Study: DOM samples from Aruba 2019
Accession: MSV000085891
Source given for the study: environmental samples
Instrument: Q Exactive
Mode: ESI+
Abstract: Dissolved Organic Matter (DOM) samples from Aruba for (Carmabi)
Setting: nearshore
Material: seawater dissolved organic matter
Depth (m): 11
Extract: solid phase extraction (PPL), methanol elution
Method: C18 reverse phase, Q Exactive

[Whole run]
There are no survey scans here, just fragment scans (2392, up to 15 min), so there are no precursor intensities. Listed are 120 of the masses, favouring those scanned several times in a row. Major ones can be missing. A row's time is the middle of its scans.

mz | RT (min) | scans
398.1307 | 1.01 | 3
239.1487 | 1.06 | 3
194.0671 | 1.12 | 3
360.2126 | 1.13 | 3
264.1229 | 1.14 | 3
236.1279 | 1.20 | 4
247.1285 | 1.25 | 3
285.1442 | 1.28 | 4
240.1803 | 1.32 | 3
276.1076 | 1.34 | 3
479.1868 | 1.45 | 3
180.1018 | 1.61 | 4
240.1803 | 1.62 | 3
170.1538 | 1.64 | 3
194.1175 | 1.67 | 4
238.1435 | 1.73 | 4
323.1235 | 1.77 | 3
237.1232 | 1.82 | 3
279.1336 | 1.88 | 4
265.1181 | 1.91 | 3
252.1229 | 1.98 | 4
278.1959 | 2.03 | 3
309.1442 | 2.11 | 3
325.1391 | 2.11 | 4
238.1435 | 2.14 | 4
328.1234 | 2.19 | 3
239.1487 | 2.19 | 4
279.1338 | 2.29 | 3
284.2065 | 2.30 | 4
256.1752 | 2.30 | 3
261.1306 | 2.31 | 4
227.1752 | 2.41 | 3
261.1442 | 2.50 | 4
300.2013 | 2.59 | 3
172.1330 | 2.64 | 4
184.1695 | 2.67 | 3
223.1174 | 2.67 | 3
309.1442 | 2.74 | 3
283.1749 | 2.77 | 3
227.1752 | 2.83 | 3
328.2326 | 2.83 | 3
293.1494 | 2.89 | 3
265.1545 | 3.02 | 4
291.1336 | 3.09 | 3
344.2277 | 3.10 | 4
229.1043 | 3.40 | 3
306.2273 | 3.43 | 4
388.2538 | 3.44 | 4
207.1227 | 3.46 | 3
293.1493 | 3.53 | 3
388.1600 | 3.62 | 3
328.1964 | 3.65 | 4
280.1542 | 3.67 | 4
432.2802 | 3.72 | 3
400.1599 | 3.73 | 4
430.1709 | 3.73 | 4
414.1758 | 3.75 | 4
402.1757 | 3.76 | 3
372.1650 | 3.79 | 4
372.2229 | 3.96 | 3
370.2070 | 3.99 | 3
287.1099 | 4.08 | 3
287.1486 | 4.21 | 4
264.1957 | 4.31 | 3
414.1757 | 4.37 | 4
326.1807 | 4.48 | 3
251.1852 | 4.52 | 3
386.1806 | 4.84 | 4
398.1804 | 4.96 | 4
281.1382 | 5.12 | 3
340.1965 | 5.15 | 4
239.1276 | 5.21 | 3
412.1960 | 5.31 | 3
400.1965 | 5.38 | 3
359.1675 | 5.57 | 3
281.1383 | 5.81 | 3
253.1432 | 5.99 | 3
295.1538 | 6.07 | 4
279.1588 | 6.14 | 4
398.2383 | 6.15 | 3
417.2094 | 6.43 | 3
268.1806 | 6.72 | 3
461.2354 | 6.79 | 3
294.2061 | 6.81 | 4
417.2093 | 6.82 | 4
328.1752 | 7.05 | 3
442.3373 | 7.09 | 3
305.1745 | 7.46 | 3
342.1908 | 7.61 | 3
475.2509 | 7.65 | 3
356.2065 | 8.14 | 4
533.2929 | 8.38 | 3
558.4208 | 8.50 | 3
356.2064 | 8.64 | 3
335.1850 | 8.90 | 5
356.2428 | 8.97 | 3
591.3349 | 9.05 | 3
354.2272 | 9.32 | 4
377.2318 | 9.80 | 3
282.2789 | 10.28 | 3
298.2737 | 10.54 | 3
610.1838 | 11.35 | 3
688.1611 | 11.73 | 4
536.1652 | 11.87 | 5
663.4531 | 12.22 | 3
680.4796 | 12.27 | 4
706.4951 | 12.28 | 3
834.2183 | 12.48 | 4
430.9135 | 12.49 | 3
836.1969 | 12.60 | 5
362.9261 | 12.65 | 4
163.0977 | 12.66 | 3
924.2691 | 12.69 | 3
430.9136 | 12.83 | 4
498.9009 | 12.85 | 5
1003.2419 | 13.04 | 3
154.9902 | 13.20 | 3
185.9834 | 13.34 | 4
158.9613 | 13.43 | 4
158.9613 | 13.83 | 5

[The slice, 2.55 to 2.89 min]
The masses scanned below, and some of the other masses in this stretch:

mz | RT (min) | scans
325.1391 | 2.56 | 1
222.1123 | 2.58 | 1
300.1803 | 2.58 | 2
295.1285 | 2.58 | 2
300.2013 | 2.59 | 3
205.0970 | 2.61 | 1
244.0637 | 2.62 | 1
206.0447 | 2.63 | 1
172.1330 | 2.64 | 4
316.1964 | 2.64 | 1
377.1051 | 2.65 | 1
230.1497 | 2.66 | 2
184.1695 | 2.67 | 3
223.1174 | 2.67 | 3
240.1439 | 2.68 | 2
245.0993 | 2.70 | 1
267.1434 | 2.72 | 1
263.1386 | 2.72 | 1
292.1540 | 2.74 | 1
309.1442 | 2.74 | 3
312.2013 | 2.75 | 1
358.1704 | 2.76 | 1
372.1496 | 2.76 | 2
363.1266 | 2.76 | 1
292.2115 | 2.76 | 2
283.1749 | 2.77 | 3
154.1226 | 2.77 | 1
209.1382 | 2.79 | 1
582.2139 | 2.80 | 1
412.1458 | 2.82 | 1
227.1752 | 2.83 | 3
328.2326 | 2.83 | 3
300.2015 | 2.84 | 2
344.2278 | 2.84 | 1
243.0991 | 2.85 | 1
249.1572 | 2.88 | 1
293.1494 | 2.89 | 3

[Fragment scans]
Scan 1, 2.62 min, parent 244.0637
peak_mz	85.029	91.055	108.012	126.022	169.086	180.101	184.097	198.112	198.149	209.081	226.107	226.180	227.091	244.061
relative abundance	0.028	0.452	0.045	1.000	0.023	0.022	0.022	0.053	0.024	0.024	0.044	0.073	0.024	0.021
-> [M+H]+ of C10H13NO4S; best candidate, uncertain: phenylacetyltaurine, O=C(Cc1ccccc1)NCCS(=O)(=O)O. Confidence 0.64.
Annotated peaks: 91.055: C7H7+ (loss of C3H7NO4S); 108.012: C2H6NO2S+ (loss of C8H8O2); 126.022: C2H8NO3S+ (loss of C8H6O); 244.061: C10H14NO4S+ precursor
Structure candidates for C10H13NO4S [M+H]+, most likely first: phenylacetyltaurine, O=C(Cc1ccccc1)NCCS(=O)(=O)O: 0.64; other: 0.36

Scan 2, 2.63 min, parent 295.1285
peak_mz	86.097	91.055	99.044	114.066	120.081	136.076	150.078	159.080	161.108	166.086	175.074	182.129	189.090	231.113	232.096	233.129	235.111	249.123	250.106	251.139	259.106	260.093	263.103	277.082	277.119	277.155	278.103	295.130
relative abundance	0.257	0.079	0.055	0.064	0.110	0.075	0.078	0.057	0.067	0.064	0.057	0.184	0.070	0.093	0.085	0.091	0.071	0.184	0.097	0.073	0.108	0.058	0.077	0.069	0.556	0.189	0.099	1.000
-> Likely formula C14H18N2O5 ([M+H]+, ion C14H19N2O5+). Confidence 0.78.
Annotated peaks: 86.097: C5H12N+; 91.055: C7H7+; 99.044: C5H7O2+ (loss of C9H12N2O3); 120.081: C8H10N+ (loss of C6H9NO5); 136.076: C8H10NO+ (loss of C6H9NO4); 159.080: C11H11O+ (loss of C3H8N2O4); 161.108: C10H13N2+ (loss of C4H6O5); 166.086: C9H12NO2+ (loss of C5H7NO3); 231.113: C13H15N2O2+ (loss of CH2O2 + H2O); 232.096: C13H14NO3+ (loss of CH5NO2); 233.129: C13H17N2O2+ (loss of CH2O3); 249.123: C13H17N2O3+ (loss of CH2O2); 251.139: C13H19N2O3+ (loss of CO2); 263.103: C13H15N2O4+ (loss of CH4O); 277.119: C14H17N2O4+ (loss of H2O); 278.103: C14H16NO5+ (loss of NH3); 295.130: C14H19N2O5+ precursor

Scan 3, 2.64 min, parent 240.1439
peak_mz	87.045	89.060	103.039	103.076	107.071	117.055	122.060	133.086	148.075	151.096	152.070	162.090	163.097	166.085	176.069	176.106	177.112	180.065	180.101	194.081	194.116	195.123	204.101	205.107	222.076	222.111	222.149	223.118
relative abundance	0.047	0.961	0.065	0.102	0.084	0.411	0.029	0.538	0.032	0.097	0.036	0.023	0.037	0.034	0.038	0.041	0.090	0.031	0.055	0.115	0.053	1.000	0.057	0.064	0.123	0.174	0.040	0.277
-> The ion is C9H22NO6+. Confidence 0.98. Likely class: Carboxylic acids and derivatives. A better scan would help confirm this.
Annotated peaks: 87.045: C4H7O2+; 89.060: C4H9O2+ (loss of C5H13NO4); 103.039: C4H7O3+; 103.076: C5H11O2+ (loss of C4H11NO4); 107.071: C4H11O3+ (loss of C5H11NO3); 117.055: C5H9O3+; 133.086: C6H13O3+ (loss of C3H9NO3); 151.096: C6H15O4+ (loss of C3H7NO2); 177.112: C8H17O4+ (loss of CH5NO2); 195.123: C8H19O5+ (loss of CH3NO); 205.107: C9H17O5+ (loss of H2O + NH3); 223.118: C9H19O6+ (loss of NH3)

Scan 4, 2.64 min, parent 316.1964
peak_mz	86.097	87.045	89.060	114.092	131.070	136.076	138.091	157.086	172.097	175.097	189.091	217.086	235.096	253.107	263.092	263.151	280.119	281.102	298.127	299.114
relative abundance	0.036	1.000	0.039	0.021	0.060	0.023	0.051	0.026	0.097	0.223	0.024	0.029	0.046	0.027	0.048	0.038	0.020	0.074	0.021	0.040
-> Tentative composition C12H30NO8+. Confidence 0.66.
Annotated peaks: 87.045: C4H7O2+; 131.070: C6H11O3+; 172.097: C8H14NO3+

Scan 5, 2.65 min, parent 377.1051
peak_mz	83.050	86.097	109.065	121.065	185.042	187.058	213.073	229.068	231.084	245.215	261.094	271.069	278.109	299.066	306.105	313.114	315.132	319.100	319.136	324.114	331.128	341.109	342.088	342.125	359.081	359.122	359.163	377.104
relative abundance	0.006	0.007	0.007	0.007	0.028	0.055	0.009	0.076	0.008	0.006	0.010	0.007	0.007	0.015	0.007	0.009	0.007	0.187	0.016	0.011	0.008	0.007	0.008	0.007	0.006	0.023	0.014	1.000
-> Likely formula C13H22O11 ([M+Na]+, ion C13H22NaO11+). This ion alone may not settle the call. Confidence 0.80.
Annotated peaks: 185.042: C6H10NaO5+ (loss of C7H12O6); 187.058: C6H12NaO5+ (loss of C7H10O6); 213.073: C8H14NaO5+ (loss of C5H8O6); 229.068: C8H14NaO6+ (loss of C5H8O5); 231.084: C8H16NaO6+ (loss of C5H6O5); 313.114: C11H21O10+ (loss of C2HNaO); 319.100: C11H20NaO9+ (loss of C2H2O2); 377.104: C13H22NaO11+ precursor

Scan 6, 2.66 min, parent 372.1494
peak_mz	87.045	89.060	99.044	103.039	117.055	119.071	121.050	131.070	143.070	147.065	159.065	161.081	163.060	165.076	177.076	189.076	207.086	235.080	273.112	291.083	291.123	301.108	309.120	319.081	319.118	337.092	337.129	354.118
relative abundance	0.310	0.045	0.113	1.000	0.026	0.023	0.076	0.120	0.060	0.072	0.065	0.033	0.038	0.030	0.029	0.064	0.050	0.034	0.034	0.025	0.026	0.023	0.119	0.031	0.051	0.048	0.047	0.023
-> Likely formula C13H22O11 ([M+NH4]+, ion C13H26NO11+). Confidence 0.84.
Annotated peaks: 87.045: C4H7O2+; 89.060: C4H9O2+; 99.044: C5H7O2+; 103.039: C4H7O3+; 121.050: C4H9O4+; 131.070: C6H11O3+; 143.070: C7H11O3+; 147.065: C6H11O4+; 159.065: C7H11O4+; 189.076: C8H13O5+ (loss of C5H13NO6); 207.086: C8H15O6+ (loss of C5H11NO5)

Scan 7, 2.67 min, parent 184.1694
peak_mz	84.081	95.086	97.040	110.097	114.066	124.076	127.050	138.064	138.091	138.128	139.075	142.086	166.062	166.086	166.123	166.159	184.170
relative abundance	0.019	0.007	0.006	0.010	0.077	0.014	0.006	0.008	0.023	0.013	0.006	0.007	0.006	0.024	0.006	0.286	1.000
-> Likely formula C11H21NO ([M+H]+, ion C11H22NO+). Confidence 0.83.
Annotated peaks: 84.081: C5H10N+ (loss of C6H12O); 138.128: C9H16N+ (loss of C2H6O); 166.159: C11H20N+ (loss of H2O); 184.170: C11H22NO+ precursor

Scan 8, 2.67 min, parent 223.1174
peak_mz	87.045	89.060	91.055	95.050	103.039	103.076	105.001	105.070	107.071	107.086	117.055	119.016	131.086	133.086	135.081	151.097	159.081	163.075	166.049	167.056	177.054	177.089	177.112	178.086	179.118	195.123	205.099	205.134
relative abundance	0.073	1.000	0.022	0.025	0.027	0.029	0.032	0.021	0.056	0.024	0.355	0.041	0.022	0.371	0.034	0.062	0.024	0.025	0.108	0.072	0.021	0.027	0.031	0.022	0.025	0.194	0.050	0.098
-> The ion is C9H19O6+. Confidence 1.00.
Annotated peaks: 87.045: C4H7O2+ (loss of C5H12O4); 89.060: C4H9O2+ (loss of C5H10O4); 107.071: C4H11O3+ (loss of C5H8O3); 117.055: C5H9O3+ (loss of C4H10O3); 133.086: C6H13O3+ (loss of C3H6O3); 151.097: C6H15O4+ (loss of C3H4O2); 195.123: C8H19O5+ (loss of CO)

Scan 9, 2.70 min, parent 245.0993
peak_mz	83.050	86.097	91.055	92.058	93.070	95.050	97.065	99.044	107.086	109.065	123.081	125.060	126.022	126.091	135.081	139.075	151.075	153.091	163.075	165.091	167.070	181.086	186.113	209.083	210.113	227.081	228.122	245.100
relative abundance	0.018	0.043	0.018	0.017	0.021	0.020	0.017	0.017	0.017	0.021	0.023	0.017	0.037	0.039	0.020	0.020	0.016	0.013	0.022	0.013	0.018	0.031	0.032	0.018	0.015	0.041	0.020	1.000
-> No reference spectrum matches. No formula scored well. Low-mass fragments fit 135.081 C9H11O+, 126.091 C7H12NO+, 109.065 C7H9O+, 107.086 C8H11+, 95.050 C6H7O+, 93.070 C7H9+, 91.055 C7H7+, 83.050 C5H7O+. Possible markers: 91.055 (benzyl or tropylium).

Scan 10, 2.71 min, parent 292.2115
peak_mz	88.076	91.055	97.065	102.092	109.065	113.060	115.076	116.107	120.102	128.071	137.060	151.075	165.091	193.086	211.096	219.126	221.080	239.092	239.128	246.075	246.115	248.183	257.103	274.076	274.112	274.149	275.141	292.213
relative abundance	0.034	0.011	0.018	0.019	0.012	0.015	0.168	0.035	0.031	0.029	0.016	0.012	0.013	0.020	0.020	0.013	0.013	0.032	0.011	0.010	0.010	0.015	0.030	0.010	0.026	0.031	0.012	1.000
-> Tentative composition C14H30NO5+. This ion alone may not settle the call. Confidence 0.71.
Annotated peaks: 88.076: C4H10NO+; 91.055: C7H7+; 97.065: C6H9O+; 102.092: C5H12NO+ (loss of C9H18O4); 109.065: C7H9O+; 113.060: C6H9O2+; 115.076: C6H11O2+ (loss of C8H19NO3); 116.107: C6H14NO+ (loss of C8H16O4); 120.102: C5H14NO2+ (loss of C9H16O3); 128.071: C6H10NO2+; 137.060: C8H9O2+; 151.075: C9H11O2+; 292.213: C14H30NO5+ precursor

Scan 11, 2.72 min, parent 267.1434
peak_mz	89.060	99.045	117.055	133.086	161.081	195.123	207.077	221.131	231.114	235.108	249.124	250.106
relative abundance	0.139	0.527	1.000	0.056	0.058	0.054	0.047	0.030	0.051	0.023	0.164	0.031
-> Likely formula C11H22O7 ([M+H]+, ion C11H23O7+). Confidence 0.99.
Annotated peaks: 89.060: C4H9O2+ (loss of C7H14O5); 99.045: C5H7O2+; 117.055: C5H9O3+ (loss of C6H14O4); 133.086: C6H13O3+ (loss of C5H10O4); 161.081: C7H13O4+ (loss of C4H10O3); 195.123: C8H19O5+ (loss of C3H4O2)

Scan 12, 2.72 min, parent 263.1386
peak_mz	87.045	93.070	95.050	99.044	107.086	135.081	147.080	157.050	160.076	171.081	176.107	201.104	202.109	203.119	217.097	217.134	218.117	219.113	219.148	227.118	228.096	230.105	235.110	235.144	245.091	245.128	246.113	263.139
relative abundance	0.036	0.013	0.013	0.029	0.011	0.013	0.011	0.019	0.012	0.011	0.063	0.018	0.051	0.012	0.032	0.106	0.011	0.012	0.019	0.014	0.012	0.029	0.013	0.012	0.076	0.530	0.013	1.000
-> The ion is C14H19N2O3+. Confidence 0.99.
Annotated peaks: 87.045: C4H7O2+ (loss of C10H12N2O); 99.044: C5H7O2+ (loss of C9H12N2O); 176.107: C11H14NO+ (loss of C3H5NO2); 217.097: C12H13N2O2+ (loss of C2H6O); 217.134: C13H17N2O+ (loss of CH2O2); 245.128: C14H17N2O2+ (loss of H2O); 263.139: C14H19N2O3+ precursor

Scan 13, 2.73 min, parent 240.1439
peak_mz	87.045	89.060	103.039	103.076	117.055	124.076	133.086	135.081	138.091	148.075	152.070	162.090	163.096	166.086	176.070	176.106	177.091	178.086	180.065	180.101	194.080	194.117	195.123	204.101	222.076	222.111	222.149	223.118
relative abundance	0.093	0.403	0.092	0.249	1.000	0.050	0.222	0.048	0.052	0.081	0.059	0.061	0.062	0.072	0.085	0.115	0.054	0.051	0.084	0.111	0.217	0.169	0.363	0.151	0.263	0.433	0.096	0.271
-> [M+NH4]+ of C9H18O6; best candidate, uncertain: 2-[2-[2-(2-hydroxyethoxy)ethoxy]ethoxy]ethyl formate, O=COCCOCCOCCOCCO. Confidence 0.58. Likely class: Carboxylic acids and derivatives. A better scan would help confirm this.
Annotated peaks: 87.045: C4H7O2+; 89.060: C4H9O2+ (loss of C5H13NO4); 103.039: C4H7O3+; 103.076: C5H11O2+ (loss of C4H11NO4); 117.055: C5H9O3+; 133.086: C6H13O3+ (loss of C3H9NO3); 152.070: C8H10NO2+; 163.096: C7H15O4+ (loss of C2H7NO2); 195.123: C8H19O5+ (loss of CH3NO); 223.118: C9H19O6+ (loss of NH3)
Structure candidates for C9H18O6 [M+NH4]+, most likely first: 2-[2-[2-(2-hydroxyethoxy)ethoxy]ethoxy]ethyl formate, O=COCCOCCOCCOCCO: 0.58; other: 0.42

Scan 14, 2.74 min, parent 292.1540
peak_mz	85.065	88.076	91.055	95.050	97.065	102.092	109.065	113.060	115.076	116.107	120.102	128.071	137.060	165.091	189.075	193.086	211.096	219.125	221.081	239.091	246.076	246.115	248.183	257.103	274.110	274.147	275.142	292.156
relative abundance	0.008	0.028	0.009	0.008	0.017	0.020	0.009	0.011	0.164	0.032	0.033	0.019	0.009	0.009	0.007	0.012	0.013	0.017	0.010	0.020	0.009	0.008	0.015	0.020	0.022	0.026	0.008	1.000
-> The ion is C16H22NO4+. Confidence 1.00.
Annotated peaks: 85.065: C5H9O+; 88.076: C4H10NO+; 91.055: C7H7+; 95.050: C6H7O+ (loss of C10H15NO3); 97.065: C6H9O+ (loss of C10H13NO3); 102.092: C5H12NO+ (loss of C11H10O3); 109.065: C7H9O+ (loss of C9H13NO3); 113.060: C6H9O2+ (loss of C10H13NO2); 115.076: C6H11O2+ (loss of C10H11NO2); 116.107: C6H14NO+ (loss of C10H8O3); 120.102: C5H14NO2+ (loss of C11H8O2); 128.071: C6H10NO2+ (loss of C10H12O2); 137.060: C8H9O2+ (loss of C8H13NO2); 165.091: C10H13O2+ (loss of C6H9NO2); 193.086: C11H13O3+ (loss of C5H9NO); 211.096: C11H15O4+ (loss of C5H7N); 219.125: C13H17NO2+•; 221.081: C12H13O4+ (loss of C4H9N); 292.156: C16H22NO4+ precursor
Structure candidates for C16H21NO4 [M+H]+, most likely first: Befunolol, CC(=O)c1cc2cccc(OCC(O)CNC(C)C)c2o1: 0.44; other: 0.56

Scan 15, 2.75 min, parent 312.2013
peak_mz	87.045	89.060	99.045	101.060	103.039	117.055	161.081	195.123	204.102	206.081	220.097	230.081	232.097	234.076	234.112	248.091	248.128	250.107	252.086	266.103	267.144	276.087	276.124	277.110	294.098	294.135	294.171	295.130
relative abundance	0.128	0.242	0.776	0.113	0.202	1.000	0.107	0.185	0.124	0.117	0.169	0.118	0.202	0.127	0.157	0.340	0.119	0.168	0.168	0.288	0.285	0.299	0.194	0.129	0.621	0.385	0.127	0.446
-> Tentative composition C13H30NO7+. The call may need more than this one scan.

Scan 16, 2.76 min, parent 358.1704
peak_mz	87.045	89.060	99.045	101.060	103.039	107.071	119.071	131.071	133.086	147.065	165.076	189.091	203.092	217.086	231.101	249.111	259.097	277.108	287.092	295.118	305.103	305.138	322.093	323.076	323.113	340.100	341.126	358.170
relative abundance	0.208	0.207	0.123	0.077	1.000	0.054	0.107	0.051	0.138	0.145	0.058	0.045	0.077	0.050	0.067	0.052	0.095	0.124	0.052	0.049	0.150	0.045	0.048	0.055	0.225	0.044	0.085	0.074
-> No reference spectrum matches. Tentative formulas, best first: C13H28NO10+, score 0.62. Top candidate: [M+NH4]+ of C13H24O10. Assuming C13H28NO10+: assigned ions: 189.091 C12H13O2+, 165.076 C6H13O5+, 147.065 C6H11O4+, 133.086 C6H13O3+, 131.071 C6H11O3+, 119.071 C5H11O3+, 107.071 C4H11O3+, 103.039 C4H7O3+, 101.060 C5H9O2+, 99.045 C5H7O2+, 89.060 C4H9O2+, 87.045 C4H7O2+.

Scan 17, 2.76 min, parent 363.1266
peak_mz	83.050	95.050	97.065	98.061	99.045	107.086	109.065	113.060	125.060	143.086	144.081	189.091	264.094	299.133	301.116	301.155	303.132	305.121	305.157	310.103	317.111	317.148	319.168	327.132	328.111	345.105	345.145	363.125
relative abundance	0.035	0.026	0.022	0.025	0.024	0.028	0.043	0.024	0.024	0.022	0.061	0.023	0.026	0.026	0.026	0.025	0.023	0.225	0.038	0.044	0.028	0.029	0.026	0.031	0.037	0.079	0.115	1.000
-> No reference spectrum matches. No formula scored well. Low-mass fragments fit 144.081 C10H10N+, 143.086 C11H11+, 125.060 C7H9O2+, 109.065 C7H9O+, 107.086 C8H11+, 99.045 C5H7O2+, 97.065 C6H9O+, 95.050 C6H7O+.

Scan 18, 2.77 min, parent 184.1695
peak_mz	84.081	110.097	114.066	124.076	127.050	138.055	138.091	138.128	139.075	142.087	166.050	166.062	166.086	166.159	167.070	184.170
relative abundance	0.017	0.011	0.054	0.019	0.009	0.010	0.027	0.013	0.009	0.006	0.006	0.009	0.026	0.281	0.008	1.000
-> Likely formula C11H21NO ([M+H]+, ion C11H22NO+). Confidence 0.83.
Annotated peaks: 84.081: C5H10N+ (loss of C6H12O); 138.128: C9H16N+ (loss of C2H6O); 166.159: C11H20N+ (loss of H2O); 184.170: C11H22NO+ precursor

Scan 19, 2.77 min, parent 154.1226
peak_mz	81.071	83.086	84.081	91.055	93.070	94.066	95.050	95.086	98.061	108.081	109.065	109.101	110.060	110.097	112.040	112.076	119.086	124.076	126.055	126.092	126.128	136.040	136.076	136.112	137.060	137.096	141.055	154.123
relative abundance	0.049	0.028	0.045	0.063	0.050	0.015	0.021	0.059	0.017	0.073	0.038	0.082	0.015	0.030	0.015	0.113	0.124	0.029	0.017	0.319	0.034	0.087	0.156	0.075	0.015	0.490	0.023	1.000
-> [M+H-H2O]+ of C9H17NO2; best candidate, uncertain: gabapentin, NCC1(CC(=O)O)CCCCC1. This ion alone may not settle the call. Confidence 0.50.
Annotated peaks: 81.071: C6H9+ (loss of C3H7NO); 83.086: C6H11+ (loss of C3H5NO); 84.081: C5H10N+ (loss of C4H6O); 91.055: C7H7+; 93.070: C7H9+ (loss of C2H7NO); 95.050: C6H7O+ (loss of C3H9N); 95.086: C7H11+ (loss of C2H5NO); 108.081: C7H10N+ (loss of C2H6O); 109.065: C7H9O+ (loss of C2H7N); 109.101: C8H13+ (loss of CH3NO); 110.097: C7H12N+ (loss of C2H4O); 112.076: C6H10NO+ (loss of C3H6); 119.086: C9H11+ (loss of H2O + NH3); 124.076: C7H10NO+ (loss of C2H6); 126.092: C7H12NO+ (loss of C2H4); 126.128: C8H16N+ (loss of CO); 136.112: C9H14N+ (loss of H2O); 137.096: C9H13O+ (loss of NH3); 154.123: C9H16NO+ precursor

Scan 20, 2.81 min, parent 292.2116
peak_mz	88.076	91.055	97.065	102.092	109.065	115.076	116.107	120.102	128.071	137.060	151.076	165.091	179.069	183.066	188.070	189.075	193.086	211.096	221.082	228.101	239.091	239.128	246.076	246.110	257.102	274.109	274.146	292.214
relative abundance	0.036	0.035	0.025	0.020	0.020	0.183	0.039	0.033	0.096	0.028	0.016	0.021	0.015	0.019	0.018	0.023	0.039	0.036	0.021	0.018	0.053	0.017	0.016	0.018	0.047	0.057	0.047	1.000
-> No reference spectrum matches. No formula scored well. Low-mass fragments fit 120.102 C5H14NO2+, 116.107 C6H14NO+, 115.076 C6H11O2+, 102.092 C5H12NO+, 91.055 C7H7+, 88.076 C4H10NO+. Possible markers: 91.055 (benzyl or tropylium).

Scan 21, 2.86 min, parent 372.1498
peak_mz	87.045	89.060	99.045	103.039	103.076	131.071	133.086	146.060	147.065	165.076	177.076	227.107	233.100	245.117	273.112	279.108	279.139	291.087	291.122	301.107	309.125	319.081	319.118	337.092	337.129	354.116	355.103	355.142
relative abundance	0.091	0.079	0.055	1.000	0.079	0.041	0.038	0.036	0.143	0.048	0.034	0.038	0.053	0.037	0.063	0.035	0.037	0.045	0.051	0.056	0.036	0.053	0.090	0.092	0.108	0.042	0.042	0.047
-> Likely formula C13H22O11 ([M+NH4]+, ion C13H26NO11+). Confidence 0.85.
Annotated peaks: 87.045: C4H7O2+; 89.060: C4H9O2+; 99.045: C5H7O2+; 103.039: C4H7O3+; 103.076: C5H11O2+; 131.071: C6H11O3+; 147.065: C6H11O4+; 165.076: C6H13O5+

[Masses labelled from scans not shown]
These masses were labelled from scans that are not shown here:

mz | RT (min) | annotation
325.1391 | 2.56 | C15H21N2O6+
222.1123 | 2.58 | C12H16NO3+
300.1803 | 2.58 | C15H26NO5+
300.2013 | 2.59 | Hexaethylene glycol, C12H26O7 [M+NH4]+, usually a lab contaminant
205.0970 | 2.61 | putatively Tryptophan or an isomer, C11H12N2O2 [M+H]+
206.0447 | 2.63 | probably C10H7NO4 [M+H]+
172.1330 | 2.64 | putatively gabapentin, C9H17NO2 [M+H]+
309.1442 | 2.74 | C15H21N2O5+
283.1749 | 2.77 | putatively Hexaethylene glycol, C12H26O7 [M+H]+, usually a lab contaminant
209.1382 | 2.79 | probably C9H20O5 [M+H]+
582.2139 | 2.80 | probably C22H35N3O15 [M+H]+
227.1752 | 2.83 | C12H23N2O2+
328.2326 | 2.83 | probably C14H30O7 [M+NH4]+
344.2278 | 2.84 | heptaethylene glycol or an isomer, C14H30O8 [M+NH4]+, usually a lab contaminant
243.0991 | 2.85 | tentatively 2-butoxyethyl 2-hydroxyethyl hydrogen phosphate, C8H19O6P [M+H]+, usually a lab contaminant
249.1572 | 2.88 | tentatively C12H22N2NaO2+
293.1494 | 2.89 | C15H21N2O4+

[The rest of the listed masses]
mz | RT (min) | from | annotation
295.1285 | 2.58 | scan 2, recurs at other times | probably C14H18N2O5 [M+H]+ (perhaps background, or a peak's tail)
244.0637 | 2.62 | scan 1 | tentatively phenylacetyltaurine, C10H13NO4S [M+H]+
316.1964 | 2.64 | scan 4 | tentatively C12H30NO8+
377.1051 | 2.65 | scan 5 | probably C13H22O11 [M+Na]+
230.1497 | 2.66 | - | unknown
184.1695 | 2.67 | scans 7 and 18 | probably C11H21NO [M+H]+
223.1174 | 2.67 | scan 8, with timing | probably [M+H]+ of the molecule that gives 240.1439 (C9H18O6), usually a lab contaminant
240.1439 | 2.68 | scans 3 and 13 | tentatively 2-[2-[2-(2-hydroxyethoxy)ethoxy]ethoxy]ethyl formate, C9H18O6 [M+NH4]+, usually a lab contaminant
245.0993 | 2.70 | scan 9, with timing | probably [M+Na]+ of the molecule that gives 240.1439 (C9H18O6), usually a lab contaminant
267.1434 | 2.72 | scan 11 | probably C11H22O7 [M+H]+
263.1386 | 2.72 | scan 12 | C14H19N2O3+
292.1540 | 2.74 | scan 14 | C16H22NO4+
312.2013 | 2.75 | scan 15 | tentatively C13H30NO7+
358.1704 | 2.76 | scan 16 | unknown
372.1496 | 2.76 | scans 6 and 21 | probably C13H22O11 [M+NH4]+
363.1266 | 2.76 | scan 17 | unknown
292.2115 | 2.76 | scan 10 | tentatively C14H30NO5+
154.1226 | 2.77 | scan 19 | tentatively gabapentin, C9H17NO2 [M+H-H2O]+
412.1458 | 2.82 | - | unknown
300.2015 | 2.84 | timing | probably [M+NH4]+ of the molecule that gives 283.1749 (putatively Hexaethylene glycol), usually a lab contaminant

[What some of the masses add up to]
- At 2.68 min, 3 masses probably come from one molecule, tentatively 2-[2-[2-(2-hydroxyethoxy)ethoxy]ethoxy]ethyl formate (C9H18O6), usually a lab contaminant: 240.1439 [M+NH4]+, 223.1174 [M+H]+ and 245.0993 [M+Na]+.
- At 2.77 min, 2 masses probably come from one molecule, putatively Hexaethylene glycol (C12H26O7), usually a lab contaminant: 283.1749 [M+H]+ and 300.2015 [M+NH4]+.